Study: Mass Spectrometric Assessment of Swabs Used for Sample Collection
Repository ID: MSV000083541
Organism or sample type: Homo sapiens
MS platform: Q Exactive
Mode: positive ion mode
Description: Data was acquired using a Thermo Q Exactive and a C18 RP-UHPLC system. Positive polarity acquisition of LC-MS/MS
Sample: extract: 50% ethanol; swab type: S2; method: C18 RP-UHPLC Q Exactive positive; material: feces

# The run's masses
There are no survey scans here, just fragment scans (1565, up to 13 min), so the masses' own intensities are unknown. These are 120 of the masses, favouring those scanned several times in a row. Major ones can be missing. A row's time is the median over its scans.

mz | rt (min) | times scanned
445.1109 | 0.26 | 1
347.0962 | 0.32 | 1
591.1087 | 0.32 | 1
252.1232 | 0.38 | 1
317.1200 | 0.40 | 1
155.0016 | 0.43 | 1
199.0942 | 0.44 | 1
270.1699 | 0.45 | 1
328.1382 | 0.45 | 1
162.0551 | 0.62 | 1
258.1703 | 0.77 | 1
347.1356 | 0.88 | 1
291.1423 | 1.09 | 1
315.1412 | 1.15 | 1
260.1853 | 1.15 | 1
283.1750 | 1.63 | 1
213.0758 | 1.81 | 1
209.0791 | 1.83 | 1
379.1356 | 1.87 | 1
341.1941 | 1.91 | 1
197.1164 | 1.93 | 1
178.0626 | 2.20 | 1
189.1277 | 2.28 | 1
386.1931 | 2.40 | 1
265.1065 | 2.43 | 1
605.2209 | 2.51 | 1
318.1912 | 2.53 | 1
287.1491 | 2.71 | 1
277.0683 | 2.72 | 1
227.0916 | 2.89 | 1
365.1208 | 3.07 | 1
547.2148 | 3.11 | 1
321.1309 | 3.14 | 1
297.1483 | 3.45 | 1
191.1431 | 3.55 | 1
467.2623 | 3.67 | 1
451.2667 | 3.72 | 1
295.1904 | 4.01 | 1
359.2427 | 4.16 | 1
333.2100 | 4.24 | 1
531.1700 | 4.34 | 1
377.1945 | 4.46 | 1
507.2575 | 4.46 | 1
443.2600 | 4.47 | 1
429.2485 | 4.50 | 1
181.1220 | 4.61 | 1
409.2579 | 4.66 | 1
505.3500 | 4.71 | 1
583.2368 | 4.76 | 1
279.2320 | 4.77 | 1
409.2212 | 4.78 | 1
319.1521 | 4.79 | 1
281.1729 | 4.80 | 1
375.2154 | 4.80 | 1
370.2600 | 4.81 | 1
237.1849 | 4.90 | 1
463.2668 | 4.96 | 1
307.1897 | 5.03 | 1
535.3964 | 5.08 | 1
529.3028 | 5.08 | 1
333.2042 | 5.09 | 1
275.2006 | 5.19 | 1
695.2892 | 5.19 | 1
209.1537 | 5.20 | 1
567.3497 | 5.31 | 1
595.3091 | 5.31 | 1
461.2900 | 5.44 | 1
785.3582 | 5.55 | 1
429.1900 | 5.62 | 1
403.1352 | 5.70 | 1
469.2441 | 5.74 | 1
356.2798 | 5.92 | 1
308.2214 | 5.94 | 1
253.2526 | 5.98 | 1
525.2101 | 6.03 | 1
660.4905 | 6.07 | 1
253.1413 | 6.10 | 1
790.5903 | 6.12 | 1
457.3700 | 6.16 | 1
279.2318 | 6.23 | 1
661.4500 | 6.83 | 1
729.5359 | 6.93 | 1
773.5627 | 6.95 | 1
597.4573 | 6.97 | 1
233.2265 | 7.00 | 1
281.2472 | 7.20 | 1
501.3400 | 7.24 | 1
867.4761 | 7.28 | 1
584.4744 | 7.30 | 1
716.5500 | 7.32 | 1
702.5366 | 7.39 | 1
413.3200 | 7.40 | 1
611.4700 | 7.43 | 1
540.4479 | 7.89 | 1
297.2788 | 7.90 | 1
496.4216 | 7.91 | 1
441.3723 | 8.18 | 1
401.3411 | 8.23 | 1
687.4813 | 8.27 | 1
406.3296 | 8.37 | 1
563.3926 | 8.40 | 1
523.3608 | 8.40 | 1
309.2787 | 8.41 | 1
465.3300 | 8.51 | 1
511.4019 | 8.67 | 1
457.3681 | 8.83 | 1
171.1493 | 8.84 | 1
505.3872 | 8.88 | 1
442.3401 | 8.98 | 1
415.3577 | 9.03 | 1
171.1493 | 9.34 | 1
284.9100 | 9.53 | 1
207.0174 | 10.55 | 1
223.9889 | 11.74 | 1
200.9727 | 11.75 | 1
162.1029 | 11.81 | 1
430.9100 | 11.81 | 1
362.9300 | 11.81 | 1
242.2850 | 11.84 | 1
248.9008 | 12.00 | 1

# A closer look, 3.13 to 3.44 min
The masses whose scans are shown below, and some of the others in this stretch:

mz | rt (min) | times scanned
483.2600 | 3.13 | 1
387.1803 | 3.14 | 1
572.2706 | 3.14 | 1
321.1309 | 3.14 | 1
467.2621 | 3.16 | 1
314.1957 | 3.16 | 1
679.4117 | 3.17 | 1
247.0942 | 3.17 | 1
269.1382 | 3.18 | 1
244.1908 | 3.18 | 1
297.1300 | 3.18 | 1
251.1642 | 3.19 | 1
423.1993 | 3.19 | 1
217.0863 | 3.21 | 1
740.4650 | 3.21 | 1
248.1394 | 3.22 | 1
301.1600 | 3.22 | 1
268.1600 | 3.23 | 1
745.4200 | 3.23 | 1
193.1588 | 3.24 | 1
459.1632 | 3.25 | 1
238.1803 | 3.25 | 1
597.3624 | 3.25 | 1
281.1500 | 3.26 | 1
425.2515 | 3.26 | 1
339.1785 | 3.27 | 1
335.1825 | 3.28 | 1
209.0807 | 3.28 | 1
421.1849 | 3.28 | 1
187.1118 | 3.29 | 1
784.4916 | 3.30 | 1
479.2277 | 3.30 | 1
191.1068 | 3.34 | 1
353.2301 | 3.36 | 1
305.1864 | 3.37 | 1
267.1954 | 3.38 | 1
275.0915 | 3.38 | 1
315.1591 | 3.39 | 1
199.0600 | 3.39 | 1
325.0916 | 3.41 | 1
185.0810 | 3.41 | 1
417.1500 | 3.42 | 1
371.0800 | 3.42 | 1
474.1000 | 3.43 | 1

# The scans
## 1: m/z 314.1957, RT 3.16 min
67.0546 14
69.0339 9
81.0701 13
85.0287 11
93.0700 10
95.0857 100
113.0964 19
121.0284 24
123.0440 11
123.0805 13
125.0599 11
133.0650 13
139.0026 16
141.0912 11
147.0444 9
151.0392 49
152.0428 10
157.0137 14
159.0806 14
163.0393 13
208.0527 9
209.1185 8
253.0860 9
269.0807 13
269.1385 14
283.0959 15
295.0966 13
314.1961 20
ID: Likely formula C16H24O5 ([M+NH4]+, ion C16H28NO5+). Confidence 0.94.
Annotated peaks: 314.1961: C16H28NO5+ (precursor) | 269.1385: C14H21O5+ | 209.1185: C12H17O3+ | 163.0393: C9H7O3+ | 159.0806: C11H11O+ | 157.0137: C6H5O5+ | 151.0392: C8H7O3+ | 147.0444: C9H7O2+ | 141.0912: C8H13O2+ | 133.0650: C9H9O+ | 125.0599: C7H9O2+ | 123.0805: C8H11O+ | 123.0440: C7H7O2+ | 121.0284: C7H5O2+ | 113.0964: C7H13O+ | 95.0857: C7H11+ | 93.0700: C7H9+ | 85.0287: C4H5O2+ | 81.0701: C6H9+ | 69.0339: C4H5O+ | 67.0546: C5H7+

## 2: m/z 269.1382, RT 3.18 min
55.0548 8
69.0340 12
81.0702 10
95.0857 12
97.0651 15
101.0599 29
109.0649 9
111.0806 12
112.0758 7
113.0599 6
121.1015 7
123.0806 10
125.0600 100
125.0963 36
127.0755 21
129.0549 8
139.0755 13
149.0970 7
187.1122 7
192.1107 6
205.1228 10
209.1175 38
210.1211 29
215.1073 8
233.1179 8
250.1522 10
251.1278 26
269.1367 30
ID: Composition C14H21O5+; not identified further. Confidence 0.93.
Annotated peaks: 269.1367: C14H21O5+ (precursor) | 251.1278: C14H19O4+ | 233.1179: C14H17O3+ | 215.1073: C14H15O2+ | 209.1175: C12H17O3+ | 205.1228: C13H17O2+ | 187.1122: C13H15O+ | 149.0970: C10H13O+ | 139.0755: C8H11O2+ | 129.0549: C6H9O3+ | 127.0755: C7H11O2+ | 125.0963: C8H13O+ | 125.0600: C7H9O2+ | 123.0806: C8H11O+ | 121.1015: C9H13+ | 113.0599: C6H9O2+ | 111.0806: C7H11O+ | 109.0649: C7H9O+ | 101.0599: C5H9O2+ | 97.0651: C6H9O+ | 95.0857: C7H11+ | 81.0702: C6H9+ | 69.0340: C4H5O+ | 55.0548: C4H7+

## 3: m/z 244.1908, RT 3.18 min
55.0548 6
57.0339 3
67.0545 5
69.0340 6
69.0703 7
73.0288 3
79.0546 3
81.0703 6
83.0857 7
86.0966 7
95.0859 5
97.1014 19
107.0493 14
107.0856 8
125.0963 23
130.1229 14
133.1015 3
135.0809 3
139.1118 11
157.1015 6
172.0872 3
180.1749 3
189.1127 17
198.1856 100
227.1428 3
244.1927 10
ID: Likely formula C13H25NO3 ([M+H]+, ion C13H26NO3+). Confidence 0.93.
Annotated peaks: 244.1927: C13H26NO3+ (precursor) | 198.1856: C12H24NO+ | 139.1118: C9H15O+ | 130.1229: C7H16NO+ | 125.0963: C8H13O+ | 107.0856: C8H11+ | 107.0493: C7H7O+ | 97.1014: C7H13+ | 95.0859: C7H11+ | 86.0966: C5H12N+ | 83.0857: C6H11+ | 81.0703: C6H9+ | 69.0703: C5H9+ | 69.0340: C4H5O+ | 67.0545: C5H7+ | 55.0548: C4H7+

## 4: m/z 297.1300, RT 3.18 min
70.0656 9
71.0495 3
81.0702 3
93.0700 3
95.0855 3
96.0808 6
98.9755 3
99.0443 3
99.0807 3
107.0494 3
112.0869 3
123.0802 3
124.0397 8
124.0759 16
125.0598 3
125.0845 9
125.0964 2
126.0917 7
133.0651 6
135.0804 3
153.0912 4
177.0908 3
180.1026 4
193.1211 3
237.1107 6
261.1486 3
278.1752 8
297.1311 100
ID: Fragments with one fitting formula: 125.0964 C8H13O+, 125.0598 C7H9O2+, 112.0869 C5H10N3+, 107.0494 C7H7O+, 99.0807 C6H11O+, 99.0443 C5H7O2+, 96.0808 C6H10N+, 95.0855 C7H11+, 93.0700 C7H9+, 81.0702 C6H9+, 71.0495 C4H7O+, 70.0656 C4H8N+. Possible markers: 70.0656 (proline immonium).

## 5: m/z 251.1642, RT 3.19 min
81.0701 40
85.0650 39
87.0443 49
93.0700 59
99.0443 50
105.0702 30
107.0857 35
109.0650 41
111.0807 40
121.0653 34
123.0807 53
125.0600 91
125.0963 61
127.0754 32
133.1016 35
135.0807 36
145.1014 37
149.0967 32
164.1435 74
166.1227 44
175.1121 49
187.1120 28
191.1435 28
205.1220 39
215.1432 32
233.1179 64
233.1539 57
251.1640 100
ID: Composition C15H23O3+; not identified further. Confidence 1.00.
Annotated peaks: 251.1640: C15H23O3+ (precursor) | 233.1539: C15H21O2+ | 215.1432: C15H19O+ | 205.1220: C13H17O2+ | 191.1435: C13H19O+ | 187.1120: C13H15O+ | 175.1121: C12H15O+ | 149.0967: C10H13O+ | 145.1014: C11H13+ | 135.0807: C9H11O+ | 133.1016: C10H13+ | 127.0754: C7H11O2+ | 125.0963: C8H13O+ | 125.0600: C7H9O2+ | 123.0807: C8H11O+ | 121.0653: C8H9O+ | 111.0807: C7H11O+ | 109.0650: C7H9O+ | 107.0857: C8H11+ | 105.0702: C8H9+ | 99.0443: C5H7O2+ | 93.0700: C7H9+ | 87.0443: C4H7O2+ | 85.0650: C5H9O+ | 81.0701: C6H9+

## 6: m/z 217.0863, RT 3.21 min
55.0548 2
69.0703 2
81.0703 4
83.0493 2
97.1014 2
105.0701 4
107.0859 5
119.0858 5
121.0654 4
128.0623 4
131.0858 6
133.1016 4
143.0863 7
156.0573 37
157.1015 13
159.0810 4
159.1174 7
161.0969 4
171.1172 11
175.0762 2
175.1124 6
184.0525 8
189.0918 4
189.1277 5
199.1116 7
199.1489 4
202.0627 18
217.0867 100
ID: Composition C13H13O3+; not identified further. Confidence 0.96.
Annotated peaks: 217.0867: C13H13O3+ (precursor) | 202.0627: C12H10O3+• | 189.0918: C12H13O2+ | 184.0525: C12H8O2+• | 175.0762: C11H11O2+ | 161.0969: C11H13O+ | 159.0810: C11H11O+ | 156.0573: C11H8O+• | 143.0863: C11H11+ | 133.1016: C10H13+ | 131.0858: C10H11+ | 121.0654: C8H9O+ | 119.0858: C9H11+ | 105.0701: C8H9+ | 83.0493: C5H7O+ | 81.0703: C6H9+ | 69.0703: C5H9+ | 55.0548: C4H7+

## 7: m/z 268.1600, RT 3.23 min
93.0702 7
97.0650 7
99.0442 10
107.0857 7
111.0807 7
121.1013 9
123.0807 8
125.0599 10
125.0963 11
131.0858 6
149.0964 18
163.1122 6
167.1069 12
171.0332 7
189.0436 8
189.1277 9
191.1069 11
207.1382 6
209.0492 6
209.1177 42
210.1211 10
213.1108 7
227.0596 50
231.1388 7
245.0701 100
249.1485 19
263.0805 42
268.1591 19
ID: No confident match or formula.

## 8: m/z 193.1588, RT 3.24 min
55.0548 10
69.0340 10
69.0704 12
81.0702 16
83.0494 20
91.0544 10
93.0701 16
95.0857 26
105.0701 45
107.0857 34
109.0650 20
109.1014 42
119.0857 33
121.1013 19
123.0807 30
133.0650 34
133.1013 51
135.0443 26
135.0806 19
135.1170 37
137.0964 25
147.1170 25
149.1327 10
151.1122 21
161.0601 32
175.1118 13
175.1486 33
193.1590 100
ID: Composition C13H21O+; not identified further. Confidence 1.00.
Annotated peaks: 193.1590: C13H21O+ (precursor) | 175.1486: C13H19+ | 151.1122: C10H15O+ | 149.1327: C11H17+ | 147.1170: C11H15+ | 137.0964: C9H13O+ | 135.1170: C10H15+ | 135.0806: C9H11O+ | 133.1013: C10H13+ | 123.0807: C8H11O+ | 121.1013: C9H13+ | 119.0857: C9H11+ | 109.1014: C8H13+ | 109.0650: C7H9O+ | 107.0857: C8H11+ | 105.0701: C8H9+ | 95.0857: C7H11+ | 93.0701: C7H9+ | 91.0544: C7H7+ | 83.0494: C5H7O+ | 81.0702: C6H9+ | 69.0704: C5H9+ | 69.0340: C4H5O+ | 55.0548: C4H7+

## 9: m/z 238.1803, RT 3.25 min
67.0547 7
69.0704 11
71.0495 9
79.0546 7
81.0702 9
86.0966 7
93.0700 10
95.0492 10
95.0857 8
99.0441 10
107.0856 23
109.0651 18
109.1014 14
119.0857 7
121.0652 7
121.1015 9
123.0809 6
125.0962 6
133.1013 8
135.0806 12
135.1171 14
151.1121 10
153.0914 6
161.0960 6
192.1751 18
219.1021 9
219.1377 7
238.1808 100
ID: Tentative composition C14H24NO2+. Confidence 0.80.
Annotated peaks: 238.1808: C14H24NO2+ (precursor) | 192.1751: C13H22N+ | 161.0960: C11H13O+ | 153.0914: C9H13O2+ | 151.1121: C10H15O+ | 135.1171: C10H15+ | 135.0806: C9H11O+ | 133.1013: C10H13+ | 125.0962: C8H13O+ | 123.0809: C8H11O+ | 121.1015: C9H13+ | 121.0652: C8H9O+ | 119.0857: C9H11+ | 109.1014: C8H13+ | 109.0651: C7H9O+ | 107.0856: C8H11+ | 99.0441: C5H7O2+ | 95.0857: C7H11+ | 95.0492: C6H7O+ | 93.0700: C7H9+ | 86.0966: C5H12N+ | 81.0702: C6H9+ | 79.0546: C6H7+ | 71.0495: C4H7O+ | 69.0704: C5H9+ | 67.0547: C5H7+

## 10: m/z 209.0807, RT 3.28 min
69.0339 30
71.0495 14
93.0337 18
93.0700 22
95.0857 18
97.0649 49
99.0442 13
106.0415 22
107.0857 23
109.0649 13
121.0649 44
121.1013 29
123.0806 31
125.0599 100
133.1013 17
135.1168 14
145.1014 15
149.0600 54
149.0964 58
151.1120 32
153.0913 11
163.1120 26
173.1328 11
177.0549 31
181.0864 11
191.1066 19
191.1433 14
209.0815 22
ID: Composition C11H13O4+; not identified further. Confidence 1.00.
Annotated peaks: 209.0815: C11H13O4+ (precursor) | 181.0864: C10H13O3+ | 177.0549: C10H9O3+ | 153.0913: C9H13O2+ | 149.0600: C9H9O2+ | 125.0599: C7H9O2+ | 123.0806: C8H11O+ | 121.1013: C9H13+ | 121.0649: C8H9O+ | 109.0649: C7H9O+ | 107.0857: C8H11+ | 106.0415: C7H6O+• | 99.0442: C5H7O2+ | 97.0649: C6H9O+ | 95.0857: C7H11+ | 93.0700: C7H9+ | 93.0337: C6H5O+ | 71.0495: C4H7O+ | 69.0339: C4H5O+

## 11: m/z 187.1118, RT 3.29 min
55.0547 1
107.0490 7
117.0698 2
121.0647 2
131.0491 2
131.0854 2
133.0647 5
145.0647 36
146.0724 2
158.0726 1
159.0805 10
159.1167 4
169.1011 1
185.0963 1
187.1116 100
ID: Composition C13H15O+; not identified further. Confidence 0.99.
Annotated peaks: 187.1116: C13H15O+ (precursor) | 159.1167: C12H15+ | 159.0805: C11H11O+ | 145.0647: C10H9O+ | 133.0647: C9H9O+ | 131.0854: C10H11+ | 131.0491: C9H7O+ | 121.0647: C8H9O+ | 117.0698: C9H9+ | 107.0490: C7H7O+

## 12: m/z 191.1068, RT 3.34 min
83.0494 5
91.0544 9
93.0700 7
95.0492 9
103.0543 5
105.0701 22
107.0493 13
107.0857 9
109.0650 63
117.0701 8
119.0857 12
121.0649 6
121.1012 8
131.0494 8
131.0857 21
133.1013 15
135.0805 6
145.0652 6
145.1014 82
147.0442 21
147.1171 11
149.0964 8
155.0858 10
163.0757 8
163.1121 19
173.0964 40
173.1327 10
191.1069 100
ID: Composition C12H15O2+; not identified further. Confidence 1.00.
Annotated peaks: 191.1069: C12H15O2+ (precursor) | 173.0964: C12H13O+ | 163.1121: C11H15O+ | 163.0757: C10H11O2+ | 155.0858: C12H11+ | 149.0964: C10H13O+ | 147.1171: C11H15+ | 147.0442: C9H7O2+ | 145.1014: C11H13+ | 145.0652: C10H9O+ | 135.0805: C9H11O+ | 133.1013: C10H13+ | 131.0857: C10H11+ | 131.0494: C9H7O+ | 121.1012: C9H13+ | 121.0649: C8H9O+ | 119.0857: C9H11+ | 117.0701: C9H9+ | 109.0650: C7H9O+ | 107.0857: C8H11+ | 107.0493: C7H7O+ | 105.0701: C8H9+ | 103.0543: C8H7+ | 95.0492: C6H7O+ | 93.0700: C7H9+ | 91.0544: C7H7+ | 83.0494: C5H7O+

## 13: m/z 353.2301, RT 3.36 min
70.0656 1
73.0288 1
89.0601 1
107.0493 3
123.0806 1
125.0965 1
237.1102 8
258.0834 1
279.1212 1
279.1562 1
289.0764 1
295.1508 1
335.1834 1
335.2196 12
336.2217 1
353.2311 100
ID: Likely formula C18H34O5 ([M+Na]+, ion C18H34NaO5+). Confidence 0.94.
Annotated peaks: 353.2311: C18H34NaO5+ (precursor) | 335.2196: C18H32NaO4+ | 295.1508: C14H24NaO5+ | 279.1562: C14H24NaO4+ | 237.1102: C11H18NaO4+ | 125.0965: C8H13O+ | 123.0806: C8H11O+ | 107.0493: C7H7O+ | 73.0288: C3H5O2+

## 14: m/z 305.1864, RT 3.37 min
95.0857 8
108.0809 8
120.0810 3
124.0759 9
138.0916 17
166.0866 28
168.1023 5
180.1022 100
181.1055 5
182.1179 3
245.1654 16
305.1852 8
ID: Composition C17H25N2O3+; not identified further. Confidence 0.98.
Annotated peaks: 305.1852: C17H25N2O3+ (precursor) | 245.1654: C15H21N2O+ | 180.1022: C10H14NO2+ | 168.1023: C9H14NO2+ | 166.0866: C9H12NO2+ | 138.0916: C8H12NO+ | 124.0759: C7H10NO+ | 108.0809: C7H10N+ | 95.0857: C7H11+

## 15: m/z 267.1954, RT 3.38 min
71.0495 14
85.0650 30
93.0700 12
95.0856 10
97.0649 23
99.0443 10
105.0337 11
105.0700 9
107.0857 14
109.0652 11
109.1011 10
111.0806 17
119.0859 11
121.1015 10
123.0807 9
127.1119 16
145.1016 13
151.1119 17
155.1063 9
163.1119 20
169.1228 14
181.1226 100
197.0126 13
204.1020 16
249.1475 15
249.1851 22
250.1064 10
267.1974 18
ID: Composition C16H27O3+; not identified further. Confidence 0.98.
Annotated peaks: 267.1974: C16H27O3+ (precursor) | 249.1851: C16H25O2+ | 181.1226: C11H17O2+ | 169.1228: C10H17O2+ | 163.1119: C11H15O+ | 155.1063: C9H15O2+ | 151.1119: C10H15O+ | 145.1016: C11H13+ | 127.1119: C8H15O+ | 123.0807: C8H11O+ | 121.1015: C9H13+ | 119.0859: C9H11+ | 111.0806: C7H11O+ | 109.1011: C8H13+ | 109.0652: C7H9O+ | 107.0857: C8H11+ | 105.0700: C8H9+ | 105.0337: C7H5O+ | 99.0443: C5H7O2+ | 97.0649: C6H9O+ | 95.0856: C7H11+ | 93.0700: C7H9+ | 85.0650: C5H9O+ | 71.0495: C4H7O+

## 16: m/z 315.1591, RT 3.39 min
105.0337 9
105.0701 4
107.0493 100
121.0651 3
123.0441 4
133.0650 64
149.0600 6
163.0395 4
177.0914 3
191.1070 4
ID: Formula C19H22O4, ion [M+H]+. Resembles Platyphyllonol (O=C(CCc1ccc(O)cc1)CC(O)CCc1ccc(O)cc1) but not peak for peak; possibly an isomer.
Annotated peaks: 133.0650: C9H9O+ | 121.0651: C8H9O+ | 107.0493: C7H7O+ | 105.0701: C8H9+

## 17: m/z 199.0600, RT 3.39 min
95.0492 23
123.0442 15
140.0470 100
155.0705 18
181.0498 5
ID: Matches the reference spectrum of Syringic acid. Formula C9H10O5, ion [M+H]+, structure COc1cc(C(=O)O)cc(OC)c1O.
Annotated peaks: 181.0498: C9H9O4+ | 155.0705: C8H11O3+ | 140.0470: C7H8O3+• | 123.0442: C7H7O2+ | 95.0492: C6H7O+

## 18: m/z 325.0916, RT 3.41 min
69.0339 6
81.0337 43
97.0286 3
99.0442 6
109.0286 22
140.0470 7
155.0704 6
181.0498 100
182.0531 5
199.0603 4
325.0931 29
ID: Composition C15H17O8+; not identified further. Confidence 0.98.
Possible structures for C15H20O10 [M+H-2H2O]+ (probability): COc1cc(C(=O)OCC2OC(O)C(O)C(O)C2O)cc(OC)c1O 0.28 | something else 0.72
Annotated peaks: 325.0931: C15H17O8+ (precursor) | 181.0498: C9H9O4+ | 155.0704: C8H11O3+ | 109.0286: C6H5O2+ | 99.0442: C5H7O2+ | 81.0337: C5H5O+ | 69.0339: C4H5O+

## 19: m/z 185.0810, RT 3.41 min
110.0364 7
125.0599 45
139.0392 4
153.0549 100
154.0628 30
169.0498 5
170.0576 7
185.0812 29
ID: Neutral formula C9H12O4 ([M+H]+); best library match 3,4,5-Trimethoxyphenol, SMILES COc1cc(O)cc(OC)c1OC.
Annotated peaks: 185.0812: C9H13O4+ (precursor) | 154.0628: C8H10O3+• | 153.0549: C8H9O3+ | 139.0392: C7H7O3+ | 125.0599: C7H9O2+

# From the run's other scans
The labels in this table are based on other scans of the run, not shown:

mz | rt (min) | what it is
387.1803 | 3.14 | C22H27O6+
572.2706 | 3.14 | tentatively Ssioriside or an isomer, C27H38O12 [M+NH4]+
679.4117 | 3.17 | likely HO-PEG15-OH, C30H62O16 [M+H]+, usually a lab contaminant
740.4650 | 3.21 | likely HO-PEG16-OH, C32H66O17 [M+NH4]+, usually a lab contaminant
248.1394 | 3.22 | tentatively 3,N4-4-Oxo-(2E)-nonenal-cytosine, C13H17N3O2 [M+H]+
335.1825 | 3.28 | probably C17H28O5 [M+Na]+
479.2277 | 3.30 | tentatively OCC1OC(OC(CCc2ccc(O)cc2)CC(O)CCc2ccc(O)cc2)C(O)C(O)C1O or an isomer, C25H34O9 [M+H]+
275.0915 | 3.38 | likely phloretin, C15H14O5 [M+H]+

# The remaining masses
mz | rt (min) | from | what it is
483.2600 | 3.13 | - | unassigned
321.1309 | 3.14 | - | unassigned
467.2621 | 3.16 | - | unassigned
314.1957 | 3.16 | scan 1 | probably C16H24O5 [M+NH4]+
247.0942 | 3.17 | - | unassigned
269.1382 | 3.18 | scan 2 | C14H21O5+
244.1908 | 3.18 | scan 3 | probably C13H25NO3 [M+H]+
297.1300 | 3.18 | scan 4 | unassigned
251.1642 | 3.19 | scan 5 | C15H23O3+
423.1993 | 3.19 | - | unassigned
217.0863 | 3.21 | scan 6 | C13H13O3+
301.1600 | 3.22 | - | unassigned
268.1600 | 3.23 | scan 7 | unassigned
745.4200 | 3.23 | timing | probably [M+Na]+ of the molecule that gives 740.4650 (likely HO-PEG16-OH), usually a lab contaminant
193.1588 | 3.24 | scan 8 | C13H21O+
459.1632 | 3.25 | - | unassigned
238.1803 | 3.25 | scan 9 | tentatively C14H24NO2+
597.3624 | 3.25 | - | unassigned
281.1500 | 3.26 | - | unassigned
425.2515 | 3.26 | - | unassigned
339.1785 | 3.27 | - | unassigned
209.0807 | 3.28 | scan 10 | C11H13O4+
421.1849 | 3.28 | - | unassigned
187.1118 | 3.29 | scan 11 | C13H15O+
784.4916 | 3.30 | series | likely an ethoxylated polymer, in a series 44.026 Da apart in neutral mass
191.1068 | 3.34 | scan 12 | C12H15O2+
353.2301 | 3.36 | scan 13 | probably C18H34O5 [M+Na]+
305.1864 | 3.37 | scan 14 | C17H25N2O3+
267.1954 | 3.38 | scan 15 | C16H27O3+
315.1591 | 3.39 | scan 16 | tentatively Platyphyllonol or an isomer, C19H22O4 [M+H]+
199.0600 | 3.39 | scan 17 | putatively Syringic acid, C9H10O5 [M+H]+
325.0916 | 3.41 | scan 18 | C15H17O8+
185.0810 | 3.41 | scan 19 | putatively 3,4,5-Trimethoxyphenol, C9H12O4 [M+H]+
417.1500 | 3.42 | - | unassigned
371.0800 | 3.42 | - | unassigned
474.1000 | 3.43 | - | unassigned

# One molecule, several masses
- At 3.21 min, 2 masses probably come from one molecule, likely HO-PEG16-OH (C32H66O17), usually a lab contaminant: 740.4650 [M+NH4]+ and 745.4200 [M+Na]+.